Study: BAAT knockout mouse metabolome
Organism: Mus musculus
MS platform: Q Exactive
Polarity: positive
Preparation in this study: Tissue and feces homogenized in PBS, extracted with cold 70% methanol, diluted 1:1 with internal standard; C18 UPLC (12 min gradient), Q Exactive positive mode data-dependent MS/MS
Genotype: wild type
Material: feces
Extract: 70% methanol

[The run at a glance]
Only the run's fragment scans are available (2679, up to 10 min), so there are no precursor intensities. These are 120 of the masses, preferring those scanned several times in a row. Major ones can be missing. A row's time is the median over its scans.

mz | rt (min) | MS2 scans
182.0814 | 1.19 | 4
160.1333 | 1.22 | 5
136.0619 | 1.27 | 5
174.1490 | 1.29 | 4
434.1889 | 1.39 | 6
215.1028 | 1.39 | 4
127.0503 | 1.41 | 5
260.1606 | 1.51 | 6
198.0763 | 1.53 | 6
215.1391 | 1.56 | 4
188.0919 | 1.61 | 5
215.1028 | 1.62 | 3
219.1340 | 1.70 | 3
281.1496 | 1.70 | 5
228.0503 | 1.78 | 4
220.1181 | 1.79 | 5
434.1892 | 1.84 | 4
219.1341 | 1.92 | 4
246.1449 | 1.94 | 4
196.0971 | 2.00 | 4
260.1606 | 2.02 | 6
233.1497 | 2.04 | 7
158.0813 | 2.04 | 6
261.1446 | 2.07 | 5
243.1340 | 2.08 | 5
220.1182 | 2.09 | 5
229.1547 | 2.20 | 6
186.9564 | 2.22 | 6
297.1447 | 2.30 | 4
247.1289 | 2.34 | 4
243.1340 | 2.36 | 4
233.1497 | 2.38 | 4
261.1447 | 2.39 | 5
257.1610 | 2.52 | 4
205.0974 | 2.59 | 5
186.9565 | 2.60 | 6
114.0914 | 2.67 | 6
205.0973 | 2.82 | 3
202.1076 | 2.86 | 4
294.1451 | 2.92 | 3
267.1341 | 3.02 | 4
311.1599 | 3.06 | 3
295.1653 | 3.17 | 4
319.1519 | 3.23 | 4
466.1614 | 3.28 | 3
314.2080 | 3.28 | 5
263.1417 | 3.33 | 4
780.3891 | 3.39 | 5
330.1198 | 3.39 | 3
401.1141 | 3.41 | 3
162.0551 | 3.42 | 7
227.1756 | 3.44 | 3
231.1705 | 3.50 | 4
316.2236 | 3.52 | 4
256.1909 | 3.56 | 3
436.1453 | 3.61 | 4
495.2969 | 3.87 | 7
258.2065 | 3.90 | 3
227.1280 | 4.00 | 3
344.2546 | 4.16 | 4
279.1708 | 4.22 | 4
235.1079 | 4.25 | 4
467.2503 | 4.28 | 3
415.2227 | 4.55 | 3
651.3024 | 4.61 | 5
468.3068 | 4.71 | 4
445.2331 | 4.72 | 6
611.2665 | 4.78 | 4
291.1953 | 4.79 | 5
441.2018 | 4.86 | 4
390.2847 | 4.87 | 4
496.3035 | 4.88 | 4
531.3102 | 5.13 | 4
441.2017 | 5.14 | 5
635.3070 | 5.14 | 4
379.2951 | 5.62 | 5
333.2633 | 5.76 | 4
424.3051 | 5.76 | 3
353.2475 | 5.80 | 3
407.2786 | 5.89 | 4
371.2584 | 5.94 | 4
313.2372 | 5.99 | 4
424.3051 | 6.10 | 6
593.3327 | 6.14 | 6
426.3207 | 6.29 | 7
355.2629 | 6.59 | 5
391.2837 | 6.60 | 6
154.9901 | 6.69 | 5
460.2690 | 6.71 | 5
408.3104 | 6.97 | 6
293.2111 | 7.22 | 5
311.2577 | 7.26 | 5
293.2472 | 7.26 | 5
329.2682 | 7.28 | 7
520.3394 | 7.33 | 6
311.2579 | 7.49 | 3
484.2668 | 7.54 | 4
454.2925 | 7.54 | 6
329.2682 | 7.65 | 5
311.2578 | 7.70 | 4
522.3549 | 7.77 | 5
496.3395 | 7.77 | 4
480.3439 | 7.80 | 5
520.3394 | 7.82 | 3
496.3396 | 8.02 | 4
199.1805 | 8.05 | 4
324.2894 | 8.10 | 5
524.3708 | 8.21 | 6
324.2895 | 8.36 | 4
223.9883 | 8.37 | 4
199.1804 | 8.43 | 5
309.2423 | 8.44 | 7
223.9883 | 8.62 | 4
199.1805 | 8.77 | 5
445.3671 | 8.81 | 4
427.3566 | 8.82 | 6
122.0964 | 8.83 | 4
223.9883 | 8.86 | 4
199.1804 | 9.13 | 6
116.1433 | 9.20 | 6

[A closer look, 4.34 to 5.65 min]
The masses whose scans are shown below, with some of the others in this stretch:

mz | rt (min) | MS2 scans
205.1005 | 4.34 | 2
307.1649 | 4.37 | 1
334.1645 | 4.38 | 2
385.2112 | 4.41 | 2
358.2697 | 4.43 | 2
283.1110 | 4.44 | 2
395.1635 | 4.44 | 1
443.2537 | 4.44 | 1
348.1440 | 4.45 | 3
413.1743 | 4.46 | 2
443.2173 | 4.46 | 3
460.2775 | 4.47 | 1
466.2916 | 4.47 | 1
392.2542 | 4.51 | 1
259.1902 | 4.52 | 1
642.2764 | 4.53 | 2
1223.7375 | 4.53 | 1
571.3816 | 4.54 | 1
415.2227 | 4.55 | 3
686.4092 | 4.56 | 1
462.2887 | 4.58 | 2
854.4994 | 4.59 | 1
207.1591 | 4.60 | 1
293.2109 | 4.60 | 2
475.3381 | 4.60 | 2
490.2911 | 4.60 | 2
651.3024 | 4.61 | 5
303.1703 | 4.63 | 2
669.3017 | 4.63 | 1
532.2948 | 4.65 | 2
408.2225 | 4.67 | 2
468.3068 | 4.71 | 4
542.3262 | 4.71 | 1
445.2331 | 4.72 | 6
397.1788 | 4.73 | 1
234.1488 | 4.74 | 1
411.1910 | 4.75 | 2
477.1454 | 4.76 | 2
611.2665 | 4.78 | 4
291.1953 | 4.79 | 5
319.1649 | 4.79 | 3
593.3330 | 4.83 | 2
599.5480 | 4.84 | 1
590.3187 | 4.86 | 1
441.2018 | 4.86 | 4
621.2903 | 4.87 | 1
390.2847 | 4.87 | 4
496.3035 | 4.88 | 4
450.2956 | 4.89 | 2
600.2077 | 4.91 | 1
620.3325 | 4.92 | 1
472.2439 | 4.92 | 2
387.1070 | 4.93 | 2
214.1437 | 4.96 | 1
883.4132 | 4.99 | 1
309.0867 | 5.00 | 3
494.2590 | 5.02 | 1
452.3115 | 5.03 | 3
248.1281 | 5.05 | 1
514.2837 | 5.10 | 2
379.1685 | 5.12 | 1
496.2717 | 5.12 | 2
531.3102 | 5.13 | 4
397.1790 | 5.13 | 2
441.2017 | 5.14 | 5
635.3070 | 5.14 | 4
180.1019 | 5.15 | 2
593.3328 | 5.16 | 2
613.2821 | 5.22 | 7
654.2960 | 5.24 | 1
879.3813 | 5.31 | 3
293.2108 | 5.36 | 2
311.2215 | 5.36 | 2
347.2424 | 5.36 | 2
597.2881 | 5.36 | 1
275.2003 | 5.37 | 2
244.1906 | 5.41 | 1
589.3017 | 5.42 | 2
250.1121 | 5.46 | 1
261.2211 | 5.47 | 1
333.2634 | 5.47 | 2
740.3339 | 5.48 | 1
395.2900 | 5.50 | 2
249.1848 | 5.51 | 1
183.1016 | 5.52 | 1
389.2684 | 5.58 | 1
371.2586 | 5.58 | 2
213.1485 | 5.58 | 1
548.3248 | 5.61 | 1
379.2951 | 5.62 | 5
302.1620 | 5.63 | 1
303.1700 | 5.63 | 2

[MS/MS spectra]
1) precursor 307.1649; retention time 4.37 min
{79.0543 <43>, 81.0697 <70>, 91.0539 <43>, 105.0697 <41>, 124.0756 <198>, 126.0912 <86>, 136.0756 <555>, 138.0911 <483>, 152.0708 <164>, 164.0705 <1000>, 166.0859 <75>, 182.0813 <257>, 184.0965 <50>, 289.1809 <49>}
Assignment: Best ion formula, uncertain: C16H23N2O4+. Estimated probability 0.72.

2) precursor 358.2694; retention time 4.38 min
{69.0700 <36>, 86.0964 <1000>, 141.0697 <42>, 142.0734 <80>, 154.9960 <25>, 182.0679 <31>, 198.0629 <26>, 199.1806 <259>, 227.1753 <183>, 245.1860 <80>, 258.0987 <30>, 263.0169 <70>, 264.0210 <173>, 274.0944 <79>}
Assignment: Peaks explained: 227.1753 C12H23N2O2+, 199.1806 C11H23N2O+, 86.0964 C5H12N+. C18H36N3O4+; most likely C18H35N3O4 as [M+H]+. No structure assigned. Estimated probability 0.98.
Possible structures for C18H35N3O4 [M+H]+ (probability):
  Ile-Ile-Ile, CCC(C)C(N)C(=O)NC(C(=O)NC(C(=O)O)C(C)CC)C(C)CC: 0.09
  Leu-leu-leu, CC(C)CC(N)C(=O)NC(CC(C)C)C(=O)NC(CC(C)C)C(=O)O: 0.08
  Ile-Leu-Ile, CCC(C)C(N)C(=O)NC(CC(C)C)C(=O)NC(C(=O)O)C(C)CC: 0.04
  Ile-Ile-Leu, CCC(C)C(N)C(=O)NC(C(=O)NC(CC(C)C)C(=O)O)C(C)CC: 0.03
  other: 0.76

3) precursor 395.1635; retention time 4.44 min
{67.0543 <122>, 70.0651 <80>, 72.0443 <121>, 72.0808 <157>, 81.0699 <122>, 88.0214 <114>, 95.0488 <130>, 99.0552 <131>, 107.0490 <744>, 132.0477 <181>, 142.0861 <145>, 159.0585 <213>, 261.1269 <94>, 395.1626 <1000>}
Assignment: Best ion formula, uncertain: C19H27N2O5S+. Estimated probability 0.88.
Possible structures for C19H28N2O6S [M+H-H2O]+ (probability):
  CC(C)(CO)C(O)C(=O)NCCC(=O)NCCSC(=O)Cc1ccc(O)cc1 (in silico): 0.18
  other: 0.82

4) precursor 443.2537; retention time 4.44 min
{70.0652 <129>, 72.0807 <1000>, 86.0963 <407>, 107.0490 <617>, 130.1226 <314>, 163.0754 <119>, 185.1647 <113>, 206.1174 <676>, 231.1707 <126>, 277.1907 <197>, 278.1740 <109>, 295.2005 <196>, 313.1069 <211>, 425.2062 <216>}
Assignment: Low-mass fragments fit 130.1226 C7H16NO+, 107.0490 C7H7O+, 86.0963 C5H12N+, 72.0807 C4H10N+, 70.0652 C4H8N+. Possible markers: 86.0963 (leucine or isoleucine immonium). Candidate ion formulas, none certain: C25H35N2O5+, score 0.73. The first would be C25H34N2O5 as [M+H]+.

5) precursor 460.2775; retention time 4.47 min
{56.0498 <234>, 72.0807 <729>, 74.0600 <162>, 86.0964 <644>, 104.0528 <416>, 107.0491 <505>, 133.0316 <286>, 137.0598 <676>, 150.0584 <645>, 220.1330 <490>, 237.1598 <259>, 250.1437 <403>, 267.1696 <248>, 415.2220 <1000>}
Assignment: Best ion formula, uncertain: C20H38N5O7+. A better scan would help confirm this. Estimated probability 0.69.

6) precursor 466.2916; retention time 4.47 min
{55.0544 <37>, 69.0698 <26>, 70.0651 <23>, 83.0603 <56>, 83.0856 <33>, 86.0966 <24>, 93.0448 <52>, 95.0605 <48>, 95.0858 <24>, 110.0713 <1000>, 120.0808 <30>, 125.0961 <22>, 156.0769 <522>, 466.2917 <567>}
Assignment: Peaks explained: 156.0769 C6H10N3O2+, 110.0713 C5H8N3+. Best ion formula, uncertain: C24H40N3O6+. Estimated probability 0.64. Likely class: Carboxylic acids and derivatives.

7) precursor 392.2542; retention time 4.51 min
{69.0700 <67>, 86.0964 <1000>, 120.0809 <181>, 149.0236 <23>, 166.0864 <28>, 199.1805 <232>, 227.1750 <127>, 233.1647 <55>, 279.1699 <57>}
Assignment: [M+H]+ of C21H33N3O4; a weak lead is Leu-Leu-Phe, CC(C)CC(N)C(=O)NC(CC(C)C)C(=O)NC(Cc1ccccc1)C(=O)O or something close to it. Estimated probability 0.52. Likely class: Polypeptides.
Possible structures for C21H33N3O4 [M+H]+ (probability):
  Leu-Leu-Phe, CC(C)CC(N)C(=O)NC(CC(C)C)C(=O)NC(Cc1ccccc1)C(=O)O: 0.21
  Ile-Leu-Phe, CCC(C)C(N)C(=O)NC(CC(C)C)C(=O)NC(Cc1ccccc1)C(=O)O: 0.05
  Leu-Ile-Phe, CCC(C)C(NC(=O)C(N)CC(C)C)C(=O)NC(Cc1ccccc1)C(=O)O: 0.05
  Ile-Ile-Phe, CCC(C)C(N)C(=O)NC(C(=O)NC(Cc1ccccc1)C(=O)O)C(C)CC: 0.04
  other: 0.65

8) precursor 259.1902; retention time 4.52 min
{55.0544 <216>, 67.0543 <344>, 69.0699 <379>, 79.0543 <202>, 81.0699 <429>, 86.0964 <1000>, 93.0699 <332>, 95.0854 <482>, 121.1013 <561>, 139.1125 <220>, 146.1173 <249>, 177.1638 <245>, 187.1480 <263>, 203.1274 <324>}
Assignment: Neutral losses: C4H8 to 203.1274. Low-mass fragments fit 95.0854 C7H11+, 86.0964 C5H12N+, 81.0699 C6H9+, 69.0699 C5H9+, 67.0543 C5H7+. Possible markers: 86.0964 (leucine or isoleucine immonium).

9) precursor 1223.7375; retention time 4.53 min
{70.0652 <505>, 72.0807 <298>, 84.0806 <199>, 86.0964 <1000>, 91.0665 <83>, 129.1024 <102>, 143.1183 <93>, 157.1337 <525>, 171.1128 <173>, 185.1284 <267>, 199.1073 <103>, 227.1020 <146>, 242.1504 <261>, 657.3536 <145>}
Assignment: C56H99N14O16+; most likely C28H49N7O8 as [2M+H]+. No structure assigned. This ion alone may not settle the call. Estimated probability 0.84.

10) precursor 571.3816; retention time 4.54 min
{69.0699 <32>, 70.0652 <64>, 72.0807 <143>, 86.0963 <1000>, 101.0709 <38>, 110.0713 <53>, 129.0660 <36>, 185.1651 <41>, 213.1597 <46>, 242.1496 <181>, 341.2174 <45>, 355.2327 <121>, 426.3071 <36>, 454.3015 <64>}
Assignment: Peaks explained: 242.1496 C11H20N3O3+, 86.0963 C5H12N+, 72.0807 C4H10N+. [M+H]+ of C27H50N6O7; a weak lead is CCC(C)C(N)C(=O)NC(C(=O)NCC(=O)NC(C)C(=O)NC(C(=O)NC(C(=O)O)C(C)C)C(C)C)C(C)CC or something close to it. Estimated probability 0.51.

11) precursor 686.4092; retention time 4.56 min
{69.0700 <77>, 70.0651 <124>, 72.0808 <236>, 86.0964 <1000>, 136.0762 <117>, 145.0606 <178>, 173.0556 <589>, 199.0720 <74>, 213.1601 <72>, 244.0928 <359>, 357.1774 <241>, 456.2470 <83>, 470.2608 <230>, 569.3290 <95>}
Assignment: Peaks explained: 357.1774 C15H25N4O6+, 244.0928 C9H14N3O5+, 173.0556 C6H9N2O4+, 86.0964 C5H12N+. C31H56N7O10+; most likely C31H55N7O10 as [M+H]+. No structure assigned. Estimated probability 0.87.

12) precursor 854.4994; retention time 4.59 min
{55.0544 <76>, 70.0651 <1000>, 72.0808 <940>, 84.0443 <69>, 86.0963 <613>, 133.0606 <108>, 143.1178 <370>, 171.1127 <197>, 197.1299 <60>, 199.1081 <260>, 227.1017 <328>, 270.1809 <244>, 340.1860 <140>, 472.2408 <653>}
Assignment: Assigned product ions: 143.1178 C7H15N2O+, 86.0963 C5H12N+, 72.0808 C4H10N+, 70.0651 C4H8N+. C39H68N9O12+; most likely C39H67N9O12 as [M+H]+. No structure assigned. Estimated probability 0.77. Likely class: Carboxylic acids and derivatives.

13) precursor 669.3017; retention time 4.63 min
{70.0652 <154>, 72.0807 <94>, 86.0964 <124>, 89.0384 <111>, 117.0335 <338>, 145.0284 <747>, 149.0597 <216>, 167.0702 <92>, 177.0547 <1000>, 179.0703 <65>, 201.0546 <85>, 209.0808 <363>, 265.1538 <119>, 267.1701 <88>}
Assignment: Best ion formula, uncertain: C35H45N2O11+. Estimated probability 0.78.

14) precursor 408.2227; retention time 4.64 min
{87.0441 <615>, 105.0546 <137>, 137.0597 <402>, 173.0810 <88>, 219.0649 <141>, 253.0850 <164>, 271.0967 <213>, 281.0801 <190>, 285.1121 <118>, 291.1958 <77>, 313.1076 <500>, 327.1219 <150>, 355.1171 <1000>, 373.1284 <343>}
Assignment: Low-mass fragments fit 173.0810 C8H13O4+, 105.0546 C4H9O3+, 87.0441 C4H7O2+.

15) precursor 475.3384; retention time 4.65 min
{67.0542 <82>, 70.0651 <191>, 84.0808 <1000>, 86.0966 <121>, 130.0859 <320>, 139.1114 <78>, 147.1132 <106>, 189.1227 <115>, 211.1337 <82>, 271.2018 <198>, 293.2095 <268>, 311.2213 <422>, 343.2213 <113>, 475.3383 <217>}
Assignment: Best ion formula, uncertain: C24H47N2O7+. Estimated probability 0.69.

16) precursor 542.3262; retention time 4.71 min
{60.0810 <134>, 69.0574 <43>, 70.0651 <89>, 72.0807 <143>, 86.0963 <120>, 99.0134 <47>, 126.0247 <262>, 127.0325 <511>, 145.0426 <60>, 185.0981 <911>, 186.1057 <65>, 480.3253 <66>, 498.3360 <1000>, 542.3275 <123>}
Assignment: Neutral losses: CO2 to 498.3360. Low-mass fragments fit 86.0963 C5H12N+, 72.0807 C4H10N+, 70.0651 C4H8N+, 60.0810 C3H10N+.

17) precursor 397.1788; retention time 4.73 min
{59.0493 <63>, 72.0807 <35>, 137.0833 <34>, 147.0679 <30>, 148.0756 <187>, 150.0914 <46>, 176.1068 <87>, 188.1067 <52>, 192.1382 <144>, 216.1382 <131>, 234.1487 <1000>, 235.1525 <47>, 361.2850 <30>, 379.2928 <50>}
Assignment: Best ion formula, uncertain: C19H29N2O5S+. Estimated probability 0.56.

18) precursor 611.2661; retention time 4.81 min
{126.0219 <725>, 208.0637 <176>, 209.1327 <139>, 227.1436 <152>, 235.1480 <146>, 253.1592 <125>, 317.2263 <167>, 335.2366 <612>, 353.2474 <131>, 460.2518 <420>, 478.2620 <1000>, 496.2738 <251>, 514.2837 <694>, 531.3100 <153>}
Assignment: Neutral losses: SO3 to 531.3100. Fragment formulas: 531.3100 C26H47N2O7S+, 514.2837 C26H44NO7S+, 253.1592 C18H21O+, 227.1436 C16H19O+, 208.0637 C7H14NO4S+, 126.0219 C2H8NO3S+. C26H47N2O10S2+; most likely C26H43NO10S2 as [M+NH4]+. No structure assigned. Estimated probability 0.85.
Possible structures for C26H43NO10S2 [M+NH4]+ (probability):
  CC(CCC(=O)NCCS(=O)(=O)O)C1CCC2C3C(=O)CC4CC(OS(=O)(=O)O)CCC4(C)C3CC(O)C12C (in silico): 0.06
  CC(CCC(=O)NCCS(=O)(=O)O)C1CCC2C3C(OS(=O)(=O)O)CC4CC(=O)CCC4(C)C3CC(O)C12C (in silico): 0.04
  other: 0.90

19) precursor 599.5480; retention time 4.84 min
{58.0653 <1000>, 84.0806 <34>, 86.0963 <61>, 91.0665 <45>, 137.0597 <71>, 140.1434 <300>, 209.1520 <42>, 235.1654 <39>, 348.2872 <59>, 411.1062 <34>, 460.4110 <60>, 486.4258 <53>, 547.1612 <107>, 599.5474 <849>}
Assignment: Best ion formula, uncertain: C35H67N8+. A better scan would help confirm this. Estimated probability 0.69.
Possible structures for C35H66N8 [M+H]+ (probability):
  CC(C)(C)CC(C)(C)Nc1nc2nc(n1)N(C1CC(C)(C)NC(C)(C)C1)CCCCCCN2C1CC(C)(C)NC(C)(C)C1: 0.10
  Cc1nc(NC2CCCCC2)nc(N(CCCCCCN(C)C2CC(C)(C)NC(C)(C)C2)C2CC(C)(C)NC(C)(C)C2)n1: 0.06
  other: 0.84

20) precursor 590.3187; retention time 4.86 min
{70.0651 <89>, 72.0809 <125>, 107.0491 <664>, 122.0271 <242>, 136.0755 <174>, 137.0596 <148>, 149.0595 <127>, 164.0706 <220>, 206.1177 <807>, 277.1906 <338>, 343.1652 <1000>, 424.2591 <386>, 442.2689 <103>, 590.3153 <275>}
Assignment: Low-mass fragments fit 136.0755 C8H10NO+, 107.0491 C7H7O+, 72.0809 C4H10N+, 70.0651 C4H8N+. Possible markers: 136.0755 (tyrosine immonium).

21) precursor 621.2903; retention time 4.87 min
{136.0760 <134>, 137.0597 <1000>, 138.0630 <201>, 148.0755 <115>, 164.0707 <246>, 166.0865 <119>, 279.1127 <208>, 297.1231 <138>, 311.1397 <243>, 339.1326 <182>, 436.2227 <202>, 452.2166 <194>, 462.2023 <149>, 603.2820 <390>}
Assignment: Best ion formula, uncertain: C33H41N4O8+. Estimated probability 0.71.

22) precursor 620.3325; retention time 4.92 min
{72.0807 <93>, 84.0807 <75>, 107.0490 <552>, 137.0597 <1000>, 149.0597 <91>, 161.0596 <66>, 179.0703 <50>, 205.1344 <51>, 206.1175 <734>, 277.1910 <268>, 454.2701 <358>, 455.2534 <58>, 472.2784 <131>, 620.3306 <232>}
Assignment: Peaks explained: 454.2701 C26H36N3O4+, 206.1175 C12H16NO2+, 137.0597 C8H9O2+, 107.0490 C7H7O+. C35H46N3O7+; most likely C35H45N3O7 as [M+H]+. No structure assigned. Estimated probability 0.71.
Possible structures for C35H45N3O7 [M+H]+ (probability):
  COc1cc(CCC(=O)NCCCCN(CCCNC(=O)CCc2ccc(O)cc2)C(=O)CCc2ccc(O)cc2)ccc1O (in silico): 0.11
  COc1cc(CCC(=O)N(CCCCNC(=O)CCc2ccc(O)cc2)CCCNC(=O)CCc2ccc(O)cc2)ccc1O (in silico): 0.03
  other: 0.86

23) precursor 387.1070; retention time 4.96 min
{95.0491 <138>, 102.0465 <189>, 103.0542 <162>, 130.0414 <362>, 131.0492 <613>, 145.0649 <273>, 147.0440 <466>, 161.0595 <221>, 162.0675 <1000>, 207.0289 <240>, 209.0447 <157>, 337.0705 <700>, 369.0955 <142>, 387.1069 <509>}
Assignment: Neutral losses: H2O to 369.0955. Assigned ions: 337.0705 C19H13O6+, 207.0289 C10H7O5+, 161.0595 C10H9O2+, 147.0440 C9H7O2+, 145.0649 C10H9O+, 131.0492 C9H7O+. [M+H]+ of C20H18O8; a weak lead is Cleomiscosin B, COc1cc(C2Oc3c(c(OC)cc4ccc(=O)oc34)OC2CO)ccc1O or something close to it. Estimated probability 0.53. Likely class: Coumarinolignans.
Possible structures for C20H18O8 [M+H]+ (probability):
  Cleomiscosin B, COc1cc(C2Oc3c(c(OC)cc4ccc(=O)oc34)OC2CO)ccc1O: 0.39
  Cleomiscosin A, COc1cc(C2Oc3c(OC)cc4ccc(=O)oc4c3OC2CO)ccc1O: 0.35
  other: 0.26

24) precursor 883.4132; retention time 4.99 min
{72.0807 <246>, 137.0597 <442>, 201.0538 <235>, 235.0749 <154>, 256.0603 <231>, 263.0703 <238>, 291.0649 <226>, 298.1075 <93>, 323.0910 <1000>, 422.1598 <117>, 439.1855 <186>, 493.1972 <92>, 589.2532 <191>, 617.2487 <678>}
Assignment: Low-mass fragments fit 137.0597 C8H9O2+, 72.0807 C4H10N+.

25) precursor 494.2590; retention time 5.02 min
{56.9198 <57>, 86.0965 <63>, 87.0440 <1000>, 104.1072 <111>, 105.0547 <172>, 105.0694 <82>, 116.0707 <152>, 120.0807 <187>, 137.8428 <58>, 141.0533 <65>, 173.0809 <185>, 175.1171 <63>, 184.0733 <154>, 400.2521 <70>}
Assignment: Best ion formula, uncertain: C26H40NO6S+. Possibly formed in the source. Estimated probability 0.78.

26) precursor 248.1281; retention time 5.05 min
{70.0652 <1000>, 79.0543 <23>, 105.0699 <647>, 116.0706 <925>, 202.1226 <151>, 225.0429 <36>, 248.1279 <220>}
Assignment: Neutral losses: CH2O2 to 202.1226. [M+H]+ of C14H17NO3; best candidate, uncertain: 1-(3-phenylpropanoyl)pyrrolidine-2-carboxylic acid, O=C(O)C1CCCN1C(=O)CCc1ccccc1. Estimated probability 0.69. Likely class: Carboxylic acids and derivatives.
Possible structures for C14H17NO3 [M+H]+ (probability):
  1-(3-phenylpropanoyl)pyrrolidine-2-carboxylic acid, O=C(O)C1CCCN1C(=O)CCc1ccccc1: 0.69
  other: 0.31

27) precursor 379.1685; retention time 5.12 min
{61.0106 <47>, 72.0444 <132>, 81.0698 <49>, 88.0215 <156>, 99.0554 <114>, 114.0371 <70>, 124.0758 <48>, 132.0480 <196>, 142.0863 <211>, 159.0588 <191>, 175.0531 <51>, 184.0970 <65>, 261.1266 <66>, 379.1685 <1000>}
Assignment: Best ion formula, uncertain: C19H27N2O4S+. Estimated probability 0.80.
Possible structures for C19H28N2O5S [M+H-H2O]+ (probability):
  CC(C)(CO)C(O)C(=O)NCCC(=O)NCCSC(=O)Cc1ccccc1 (in silico): 0.21
  other: 0.79

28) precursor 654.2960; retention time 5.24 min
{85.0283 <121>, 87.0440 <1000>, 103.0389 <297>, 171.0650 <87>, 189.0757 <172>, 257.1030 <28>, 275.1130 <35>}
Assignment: Assigned ions: 189.0757 C8H13O5+, 171.0650 C8H11O4+, 103.0389 C4H7O3+, 87.0440 C4H7O2+, 85.0283 C4H5O2+. Best ion formula, uncertain: C28H48NO16+. Estimated probability 0.50.

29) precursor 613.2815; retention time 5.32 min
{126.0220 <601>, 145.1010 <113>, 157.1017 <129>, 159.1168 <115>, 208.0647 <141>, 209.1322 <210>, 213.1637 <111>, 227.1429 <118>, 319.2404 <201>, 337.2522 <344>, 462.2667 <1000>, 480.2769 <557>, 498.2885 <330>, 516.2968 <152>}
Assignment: Fragments: 319.2404 C16H35N2O2S+, 208.0647 C7H14NO4S+, 126.0220 C2H8NO3S+. The ion is C26H49N2O10S2+. Estimated probability 0.97. Likely class: Steroids and steroid derivatives.

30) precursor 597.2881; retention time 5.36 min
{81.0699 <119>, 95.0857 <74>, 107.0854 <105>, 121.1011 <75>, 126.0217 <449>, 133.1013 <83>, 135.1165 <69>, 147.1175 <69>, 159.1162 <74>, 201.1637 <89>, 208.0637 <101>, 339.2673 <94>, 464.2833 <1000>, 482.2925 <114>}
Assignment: The ion is C26H49N2O9S2+.

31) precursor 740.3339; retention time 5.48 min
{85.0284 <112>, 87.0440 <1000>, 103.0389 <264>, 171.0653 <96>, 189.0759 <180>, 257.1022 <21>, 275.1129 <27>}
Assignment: Low-mass fragments fit 171.0653 C8H11O4+, 103.0389 C4H7O3+, 87.0440 C4H7O2+, 85.0284 C4H5O2+. Candidate ion formulas, none certain: C32H54NO18+, score 0.78; C33H58NO13S2+, score 0.20. The first would be C32H50O18 as [M+NH4]+.

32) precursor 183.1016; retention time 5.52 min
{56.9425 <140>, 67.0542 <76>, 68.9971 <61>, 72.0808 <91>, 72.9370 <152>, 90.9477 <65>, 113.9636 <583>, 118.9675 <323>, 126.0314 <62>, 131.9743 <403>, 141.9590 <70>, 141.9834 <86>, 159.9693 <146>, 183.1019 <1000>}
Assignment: C10H15O3+; most likely C10H14O3 as [M+H]+. No structure assigned. Much of the strong signal is not assigned to this ion.

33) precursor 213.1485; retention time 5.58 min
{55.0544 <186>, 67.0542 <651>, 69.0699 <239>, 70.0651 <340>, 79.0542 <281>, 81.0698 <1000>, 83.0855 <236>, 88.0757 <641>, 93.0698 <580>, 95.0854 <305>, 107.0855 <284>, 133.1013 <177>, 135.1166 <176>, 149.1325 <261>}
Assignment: Neutral losses: CH2O2 + H2O to 149.1325. Low-mass fragments fit 107.0855 C8H11+, 95.0854 C7H11+, 93.0698 C7H9+, 81.0698 C6H9+, 67.0542 C5H7+.

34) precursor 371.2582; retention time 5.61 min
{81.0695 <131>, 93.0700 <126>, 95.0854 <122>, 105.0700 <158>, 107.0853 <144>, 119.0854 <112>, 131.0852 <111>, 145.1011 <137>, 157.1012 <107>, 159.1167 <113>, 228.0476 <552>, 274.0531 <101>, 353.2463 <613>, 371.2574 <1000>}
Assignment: Low-mass fragments fit 145.1011 C11H13+, 107.0853 C8H11+, 105.0700 C8H9+, 93.0700 C7H9+, 81.0695 C6H9+.

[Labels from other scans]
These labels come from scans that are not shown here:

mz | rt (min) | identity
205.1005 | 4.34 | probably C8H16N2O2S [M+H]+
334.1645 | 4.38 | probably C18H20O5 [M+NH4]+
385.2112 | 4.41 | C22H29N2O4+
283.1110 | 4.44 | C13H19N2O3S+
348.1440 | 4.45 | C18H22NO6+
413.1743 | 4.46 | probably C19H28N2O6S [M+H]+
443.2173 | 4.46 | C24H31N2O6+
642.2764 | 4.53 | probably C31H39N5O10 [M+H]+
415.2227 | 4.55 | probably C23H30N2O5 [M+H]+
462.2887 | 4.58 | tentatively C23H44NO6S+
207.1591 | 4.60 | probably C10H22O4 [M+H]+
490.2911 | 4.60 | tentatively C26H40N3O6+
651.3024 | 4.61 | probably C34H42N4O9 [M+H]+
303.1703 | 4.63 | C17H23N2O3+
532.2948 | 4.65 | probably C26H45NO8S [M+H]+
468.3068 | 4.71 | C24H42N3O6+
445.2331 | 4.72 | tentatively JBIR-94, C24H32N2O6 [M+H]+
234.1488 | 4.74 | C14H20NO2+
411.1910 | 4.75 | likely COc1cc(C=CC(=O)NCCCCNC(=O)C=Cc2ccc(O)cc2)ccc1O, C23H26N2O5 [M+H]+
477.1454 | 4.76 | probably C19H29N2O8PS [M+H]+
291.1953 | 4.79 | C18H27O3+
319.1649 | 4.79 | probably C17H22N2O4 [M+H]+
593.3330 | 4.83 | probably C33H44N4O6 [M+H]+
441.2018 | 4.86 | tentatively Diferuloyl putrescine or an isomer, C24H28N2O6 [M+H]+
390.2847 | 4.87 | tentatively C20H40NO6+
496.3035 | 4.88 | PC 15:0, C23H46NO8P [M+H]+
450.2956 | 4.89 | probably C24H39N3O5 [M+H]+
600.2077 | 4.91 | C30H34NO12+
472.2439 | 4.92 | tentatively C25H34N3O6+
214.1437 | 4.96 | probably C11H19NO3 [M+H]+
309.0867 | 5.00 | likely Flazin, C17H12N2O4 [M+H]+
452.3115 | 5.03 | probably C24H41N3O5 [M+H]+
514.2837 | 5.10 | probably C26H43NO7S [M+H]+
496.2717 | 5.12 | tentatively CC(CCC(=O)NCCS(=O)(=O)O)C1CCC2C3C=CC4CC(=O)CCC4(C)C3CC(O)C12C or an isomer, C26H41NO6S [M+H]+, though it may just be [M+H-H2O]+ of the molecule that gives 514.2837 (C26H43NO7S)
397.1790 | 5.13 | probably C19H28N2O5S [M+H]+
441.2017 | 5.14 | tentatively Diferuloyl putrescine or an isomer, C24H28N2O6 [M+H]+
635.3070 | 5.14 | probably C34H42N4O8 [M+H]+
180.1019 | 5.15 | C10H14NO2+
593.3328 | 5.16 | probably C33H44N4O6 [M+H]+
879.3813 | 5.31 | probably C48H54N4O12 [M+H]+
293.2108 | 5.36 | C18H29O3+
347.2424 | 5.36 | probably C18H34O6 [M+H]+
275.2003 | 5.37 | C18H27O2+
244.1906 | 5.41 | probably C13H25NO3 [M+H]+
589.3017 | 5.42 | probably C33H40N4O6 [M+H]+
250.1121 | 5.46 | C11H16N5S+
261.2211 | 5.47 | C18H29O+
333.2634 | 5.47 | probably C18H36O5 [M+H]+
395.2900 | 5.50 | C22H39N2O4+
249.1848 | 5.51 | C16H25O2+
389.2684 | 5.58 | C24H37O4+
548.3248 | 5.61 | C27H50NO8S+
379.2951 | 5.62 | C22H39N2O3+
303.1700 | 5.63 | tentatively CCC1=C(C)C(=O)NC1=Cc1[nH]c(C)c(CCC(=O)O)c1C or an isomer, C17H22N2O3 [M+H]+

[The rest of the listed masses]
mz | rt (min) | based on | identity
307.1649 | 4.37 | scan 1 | tentatively C16H23N2O4+
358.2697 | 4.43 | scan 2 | probably C18H35N3O4 [M+H]+
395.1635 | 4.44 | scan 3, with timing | probably [M+H-H2O]+ of the molecule that gives 413.1743 (C19H28N2O6S)
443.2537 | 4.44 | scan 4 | unknown
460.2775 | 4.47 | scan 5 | tentatively C20H38N5O7+
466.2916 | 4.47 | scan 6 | tentatively C24H40N3O6+
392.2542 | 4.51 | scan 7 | tentatively Leu-Leu-Phe or an isomer, C21H33N3O4 [M+H]+
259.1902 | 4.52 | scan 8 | unknown
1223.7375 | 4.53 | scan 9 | probably C28H49N7O8 [2M+H]+
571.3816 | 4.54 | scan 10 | tentatively CCC(C)C(N)C(=O)NC(C(=O)NCC(=O)NC(C)C(=O)NC(C(=O)NC(C(=O)O)C(C)C)C(C)C)C(C)CC or an isomer, C27H50N6O7 [M+H]+
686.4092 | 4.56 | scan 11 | probably C31H55N7O10 [M+H]+
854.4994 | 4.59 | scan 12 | probably C39H67N9O12 [M+H]+
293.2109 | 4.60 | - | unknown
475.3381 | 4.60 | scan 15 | tentatively C24H47N2O7+
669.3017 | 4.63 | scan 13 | tentatively C35H45N2O11+
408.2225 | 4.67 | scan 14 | unknown
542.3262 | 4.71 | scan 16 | unknown
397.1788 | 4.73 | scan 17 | tentatively C19H29N2O5S+
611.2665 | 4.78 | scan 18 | probably C26H43NO10S2 [M+NH4]+
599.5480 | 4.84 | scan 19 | tentatively C35H67N8+
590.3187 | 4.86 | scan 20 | unknown
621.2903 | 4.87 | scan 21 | tentatively C33H41N4O8+
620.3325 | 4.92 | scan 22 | probably C35H45N3O7 [M+H]+
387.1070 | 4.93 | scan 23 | tentatively Cleomiscosin B or an isomer, C20H18O8 [M+H]+
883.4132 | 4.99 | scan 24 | unknown
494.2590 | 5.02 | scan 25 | tentatively C26H40NO6S+
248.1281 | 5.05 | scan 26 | tentatively 1-(3-phenylpropanoyl)pyrrolidine-2-carboxylic acid, C14H17NO3 [M+H]+
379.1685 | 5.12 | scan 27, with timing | probably [M+H-H2O]+ of the molecule that gives 397.1790 (C19H28N2O5S)
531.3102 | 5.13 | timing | probably [M+NH4]+ of the molecule that gives 514.2837 (C26H43NO7S)
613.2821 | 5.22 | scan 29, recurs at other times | C26H49N2O10S2+ (perhaps background, or a peak's tail)
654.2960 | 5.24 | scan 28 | tentatively C28H48NO16+
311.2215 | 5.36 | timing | probably [M+H-2H2O]+ of the molecule that gives 347.2424 (C18H34O6)
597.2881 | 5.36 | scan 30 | probably C26H49N2O9S2+
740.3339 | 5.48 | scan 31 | unknown
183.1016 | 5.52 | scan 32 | probably C10H14O3 [M+H]+ (the spectrum may be mixed)
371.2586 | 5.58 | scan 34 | unknown
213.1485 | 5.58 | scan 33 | unknown
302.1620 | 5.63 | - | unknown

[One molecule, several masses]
- At 4.46 min, 2 masses probably come from one molecule, C19H28N2O6S: 413.1743 [M+H]+ and 395.1635 [M+H-H2O]+.
- At 5.10 min, 2 masses probably come from one molecule, C26H43NO7S: 514.2837 [M+H]+ and 531.3102 [M+NH4]+.
- At 5.13 min, 2 masses probably come from one molecule, C19H28N2O5S: 397.1790 [M+H]+ and 379.1685 [M+H-H2O]+.
- At 5.36 min, 2 masses probably come from one molecule, C18H34O6: 347.2424 [M+H]+ and 311.2215 [M+H-2H2O]+.